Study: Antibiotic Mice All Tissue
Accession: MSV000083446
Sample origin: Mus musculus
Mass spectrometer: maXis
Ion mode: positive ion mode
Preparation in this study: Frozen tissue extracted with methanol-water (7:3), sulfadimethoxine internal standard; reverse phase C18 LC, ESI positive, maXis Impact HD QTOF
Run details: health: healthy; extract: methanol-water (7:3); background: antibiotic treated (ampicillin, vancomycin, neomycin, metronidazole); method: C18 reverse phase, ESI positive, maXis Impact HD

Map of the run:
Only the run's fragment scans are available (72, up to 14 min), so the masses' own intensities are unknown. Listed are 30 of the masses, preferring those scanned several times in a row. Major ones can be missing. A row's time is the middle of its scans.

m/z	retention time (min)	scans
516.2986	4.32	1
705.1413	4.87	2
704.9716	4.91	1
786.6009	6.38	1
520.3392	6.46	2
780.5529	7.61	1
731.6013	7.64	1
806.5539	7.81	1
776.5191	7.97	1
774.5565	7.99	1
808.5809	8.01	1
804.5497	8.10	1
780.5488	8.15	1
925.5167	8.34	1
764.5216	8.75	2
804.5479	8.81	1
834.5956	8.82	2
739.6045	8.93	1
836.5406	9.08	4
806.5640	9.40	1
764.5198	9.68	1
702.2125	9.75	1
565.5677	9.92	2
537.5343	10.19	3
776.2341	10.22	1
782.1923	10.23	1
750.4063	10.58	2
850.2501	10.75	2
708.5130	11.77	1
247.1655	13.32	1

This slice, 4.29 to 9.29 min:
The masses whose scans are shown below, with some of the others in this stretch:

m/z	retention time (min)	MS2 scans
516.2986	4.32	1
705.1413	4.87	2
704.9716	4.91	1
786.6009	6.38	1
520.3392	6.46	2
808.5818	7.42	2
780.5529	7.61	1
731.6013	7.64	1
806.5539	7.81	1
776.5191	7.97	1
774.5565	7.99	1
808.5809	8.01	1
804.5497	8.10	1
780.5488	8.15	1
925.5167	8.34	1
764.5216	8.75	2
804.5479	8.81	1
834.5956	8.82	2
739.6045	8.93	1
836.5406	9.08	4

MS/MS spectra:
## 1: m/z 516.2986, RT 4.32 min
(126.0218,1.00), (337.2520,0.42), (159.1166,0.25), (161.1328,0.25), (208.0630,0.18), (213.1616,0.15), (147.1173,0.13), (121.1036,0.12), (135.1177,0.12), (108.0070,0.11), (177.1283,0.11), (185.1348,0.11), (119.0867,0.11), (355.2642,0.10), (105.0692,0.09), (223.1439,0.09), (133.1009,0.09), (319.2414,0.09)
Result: Tentative: taurohyocholic acid (C26H45NO7S, [M+H]+), CC(CCC(=O)NCCS(=O)(=O)O)C1CCC2C3C(O)C(O)C4CC(O)CCC4(C)C3CCC12C, or a close isomer.
Peaks:
  126.0218 C2H8NO3S+
  133.1009 C10H13+
  135.1177 C10H15+
  147.1173 C11H15+
  159.1166 C12H15+
  161.1328 C12H17+
  177.1283 C12H17O+
  185.1348 C11H21S+
  208.0630 C7H14NO4S+
  319.2414 C24H31+
  337.2520 C24H33O+

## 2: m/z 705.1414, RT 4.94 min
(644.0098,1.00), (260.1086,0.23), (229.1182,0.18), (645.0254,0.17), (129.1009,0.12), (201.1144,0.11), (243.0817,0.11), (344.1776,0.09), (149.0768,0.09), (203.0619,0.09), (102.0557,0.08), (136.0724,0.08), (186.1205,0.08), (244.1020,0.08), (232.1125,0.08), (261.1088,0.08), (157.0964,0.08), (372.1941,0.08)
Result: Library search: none. Formula: undetermined. Low-mass fragments fit 102.0557 C4H8NO2+.

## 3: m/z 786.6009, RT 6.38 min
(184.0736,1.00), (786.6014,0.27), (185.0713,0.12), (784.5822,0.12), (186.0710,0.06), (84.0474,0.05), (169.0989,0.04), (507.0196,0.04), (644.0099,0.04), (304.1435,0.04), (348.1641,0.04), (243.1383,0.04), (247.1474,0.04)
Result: Fragments are those of a phosphatidylcholine. Mass fits PC 36:2, C44H84NO8P, as [M+H]+.
Peaks:
  169.0989 C6H18O3P+
  184.0736 C5H15NO4P+
  243.1383 C16H19O2+
  247.1474 C19H19+
  786.6014 C44H85NO8P+ (precursor)

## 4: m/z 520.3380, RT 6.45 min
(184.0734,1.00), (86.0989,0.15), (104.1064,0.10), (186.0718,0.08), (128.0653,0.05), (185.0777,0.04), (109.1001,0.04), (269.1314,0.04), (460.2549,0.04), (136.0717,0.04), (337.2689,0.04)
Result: LPC 18:2, C26H50NO7P, [M+H]+; lysophosphatidylcholine by its class-specific fragments.
Peaks:
  104.1064 C5H14NO+
  109.1001 C8H13+
  184.0734 C5H15NO4P+

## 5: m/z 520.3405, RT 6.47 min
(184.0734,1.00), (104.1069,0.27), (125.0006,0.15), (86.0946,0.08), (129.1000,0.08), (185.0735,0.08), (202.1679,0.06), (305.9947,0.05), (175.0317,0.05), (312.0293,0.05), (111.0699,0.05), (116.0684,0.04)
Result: Lipid: LPC 18:2 (C26H50NO7P, [M+H]+).
Peaks:
  104.1069 C5H14NO+
  125.0006 C2H6O4P+
  184.0734 C5H15NO4P+

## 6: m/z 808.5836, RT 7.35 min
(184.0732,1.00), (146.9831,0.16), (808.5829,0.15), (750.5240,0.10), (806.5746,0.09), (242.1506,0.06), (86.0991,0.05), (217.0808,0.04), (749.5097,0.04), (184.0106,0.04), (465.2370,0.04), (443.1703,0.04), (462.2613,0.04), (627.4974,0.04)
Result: Likely formula C46H82NO8P ([M+H]+, ion C46H83NO8P+). Confidence 0.99. Likely class: Glycerophospholipids.
Peaks:
  146.9831 C4H4O4P+
  184.0732 C5H15NO4P+
  242.1506 C9H25NO4P+
  465.2370 C25H38O6P+
  749.5097 C43H74O8P+
  808.5829 C46H83NO8P+ (precursor)

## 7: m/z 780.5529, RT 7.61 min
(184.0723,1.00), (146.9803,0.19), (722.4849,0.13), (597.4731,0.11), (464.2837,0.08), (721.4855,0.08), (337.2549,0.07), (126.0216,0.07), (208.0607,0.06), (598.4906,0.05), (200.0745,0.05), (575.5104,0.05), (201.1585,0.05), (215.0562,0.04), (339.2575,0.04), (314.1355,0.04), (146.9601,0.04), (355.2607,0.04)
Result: Best ion formula, uncertain: C42H80NNaO8P+. Confidence 0.62. Likely class: Glycerophospholipids.
Peaks:
  146.9803 C2H5NaO4P+
  208.0607 C10H10NO4+
  722.4849 C39H72NaO8P+•

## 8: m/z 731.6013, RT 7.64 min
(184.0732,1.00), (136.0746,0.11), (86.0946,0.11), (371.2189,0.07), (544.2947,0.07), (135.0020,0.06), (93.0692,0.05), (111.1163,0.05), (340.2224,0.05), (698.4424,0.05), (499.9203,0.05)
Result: sphingomyelin; SM 36:1;O2; C41H83N2O6P; [M+H]+.
Peaks:
  93.0692 C7H9+
  111.1163 C8H15+
  136.0746 C8H10NO+
  184.0732 C5H15NO4P+
  340.2224 C15H35NO5P+

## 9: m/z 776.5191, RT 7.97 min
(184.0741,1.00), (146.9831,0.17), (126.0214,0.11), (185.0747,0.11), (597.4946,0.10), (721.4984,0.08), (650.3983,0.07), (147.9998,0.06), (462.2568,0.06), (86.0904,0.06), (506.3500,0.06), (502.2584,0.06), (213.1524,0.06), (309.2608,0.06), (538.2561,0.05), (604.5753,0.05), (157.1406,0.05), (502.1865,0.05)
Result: Best ion formula, uncertain: C44H75NO8P+. Confidence 0.78.
Peaks:
  146.9831 C4H4O4P+
  502.2584 C24H41NO8P+
  538.2561 C27H41NO8P+

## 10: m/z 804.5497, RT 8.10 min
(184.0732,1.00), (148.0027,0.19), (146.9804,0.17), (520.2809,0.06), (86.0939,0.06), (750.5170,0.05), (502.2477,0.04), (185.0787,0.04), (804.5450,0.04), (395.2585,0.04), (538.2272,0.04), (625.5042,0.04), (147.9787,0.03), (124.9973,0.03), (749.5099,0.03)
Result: [M+H]+ of PC 38:7, C46H78NO8P. Confidence 0.96.
Peaks:
  184.0732 C5H15NO4P+
  520.2809 C28H43NO6P+
  750.5170 C46H73NO5P+
  804.5450 C46H79NO8P+ (precursor)

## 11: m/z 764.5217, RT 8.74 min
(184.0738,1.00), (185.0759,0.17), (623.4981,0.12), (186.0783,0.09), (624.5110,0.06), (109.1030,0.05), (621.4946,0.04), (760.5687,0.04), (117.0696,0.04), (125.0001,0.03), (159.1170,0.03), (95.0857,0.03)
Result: Composition C43H75NO8P+; not identified further. Confidence 0.95. Likely class: Glycerophospholipids.
Peaks:
  184.0738 C5H15NO4P+
  624.5110 C37H71NO4P+

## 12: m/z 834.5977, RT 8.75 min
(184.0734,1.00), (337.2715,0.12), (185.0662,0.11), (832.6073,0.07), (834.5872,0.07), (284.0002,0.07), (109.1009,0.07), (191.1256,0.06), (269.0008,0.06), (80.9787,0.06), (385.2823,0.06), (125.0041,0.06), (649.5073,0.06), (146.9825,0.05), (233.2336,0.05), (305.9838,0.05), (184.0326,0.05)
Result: Likely formula C48H84NO8P ([M+H]+, ion C48H85NO8P+). Confidence 1.00. Likely class: Glycerophospholipids.
Peaks:
  109.1009 C8H13+
  184.0734 C5H15NO4P+
  337.2715 C21H37O3+

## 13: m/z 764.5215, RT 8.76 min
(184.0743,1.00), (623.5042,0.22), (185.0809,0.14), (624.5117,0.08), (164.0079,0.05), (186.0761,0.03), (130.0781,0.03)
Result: Composition C43H75NO8P+; not identified further. Confidence 0.99.
Peaks:
  185.0809 C9H13O4+
  623.5042 C41H67O4+
  624.5117 C37H71NO4P+

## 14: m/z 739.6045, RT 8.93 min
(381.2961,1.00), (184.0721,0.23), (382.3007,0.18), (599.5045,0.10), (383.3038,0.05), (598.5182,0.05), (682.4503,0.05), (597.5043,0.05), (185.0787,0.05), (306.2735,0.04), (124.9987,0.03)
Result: Composition C42H84NaO8+; not identified further. Confidence 0.96.
Peaks:
  185.0787 C7H14NaO4+
  381.2961 C21H42NaO4+

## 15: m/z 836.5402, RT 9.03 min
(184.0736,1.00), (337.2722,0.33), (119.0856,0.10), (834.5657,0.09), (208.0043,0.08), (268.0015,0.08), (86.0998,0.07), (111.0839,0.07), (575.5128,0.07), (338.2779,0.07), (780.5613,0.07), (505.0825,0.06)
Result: [M+H]+ of PS 40:6, C46H78NO10P. Confidence 0.91.
Peaks:
  119.0856 C9H11+
  184.0736 C5H15NO4P+
  268.0015 C10H7NO6P+
  337.2722 C21H37O3+
  575.5128 C34H72O4P+

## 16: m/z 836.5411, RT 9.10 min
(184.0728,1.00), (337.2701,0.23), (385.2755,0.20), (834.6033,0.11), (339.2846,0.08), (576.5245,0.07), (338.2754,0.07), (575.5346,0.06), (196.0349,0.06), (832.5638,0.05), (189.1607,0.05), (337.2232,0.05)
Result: [M+H]+ of PS 40:6, C46H78NO10P. Confidence 0.94.
Peaks:
  184.0728 C5H15NO4P+
  337.2232 C16H33O7+

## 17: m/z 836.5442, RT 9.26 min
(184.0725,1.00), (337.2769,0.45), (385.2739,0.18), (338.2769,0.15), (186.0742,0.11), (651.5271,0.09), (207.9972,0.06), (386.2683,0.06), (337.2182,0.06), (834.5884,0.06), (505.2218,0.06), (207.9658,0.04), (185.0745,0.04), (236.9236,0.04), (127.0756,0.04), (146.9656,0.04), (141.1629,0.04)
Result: [M+H]+ of PS 40:6, C46H78NO10P. Confidence 0.95.
Peaks:
  127.0756 C7H11O2+
  141.1629 C10H21+
  184.0725 C5H15NO4P+
  337.2769 C24H35N+•
  385.2739 C25H37O3+

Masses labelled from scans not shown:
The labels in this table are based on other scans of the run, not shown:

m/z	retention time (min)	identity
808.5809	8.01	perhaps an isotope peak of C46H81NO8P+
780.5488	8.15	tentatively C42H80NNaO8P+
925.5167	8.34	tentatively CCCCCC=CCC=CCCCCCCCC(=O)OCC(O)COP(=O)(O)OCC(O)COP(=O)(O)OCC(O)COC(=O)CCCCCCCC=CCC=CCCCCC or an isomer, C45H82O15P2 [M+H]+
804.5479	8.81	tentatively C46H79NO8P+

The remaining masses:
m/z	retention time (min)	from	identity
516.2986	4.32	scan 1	tentatively taurohyocholic acid or an isomer, C26H45NO7S [M+H]+
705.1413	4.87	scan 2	unknown
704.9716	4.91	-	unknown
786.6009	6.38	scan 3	PC 36:2, C44H84NO8P [M+H]+
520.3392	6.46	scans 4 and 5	LPC 18:2, C26H50NO7P [M+H]+
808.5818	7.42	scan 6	probably C46H82NO8P [M+H]+
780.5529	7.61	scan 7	tentatively C42H80NNaO8P+
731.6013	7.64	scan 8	SM 36:1;O2, C41H83N2O6P [M+H]+
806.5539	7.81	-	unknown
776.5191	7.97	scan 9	tentatively C44H75NO8P+
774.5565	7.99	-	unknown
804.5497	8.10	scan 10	PC 38:7, C46H78NO8P [M+H]+
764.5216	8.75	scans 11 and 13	C43H75NO8P+
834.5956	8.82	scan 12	probably C48H84NO8P [M+H]+
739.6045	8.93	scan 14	C42H84NaO8+
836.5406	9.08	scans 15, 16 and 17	PS 40:6, C46H78NO10P [M+H]+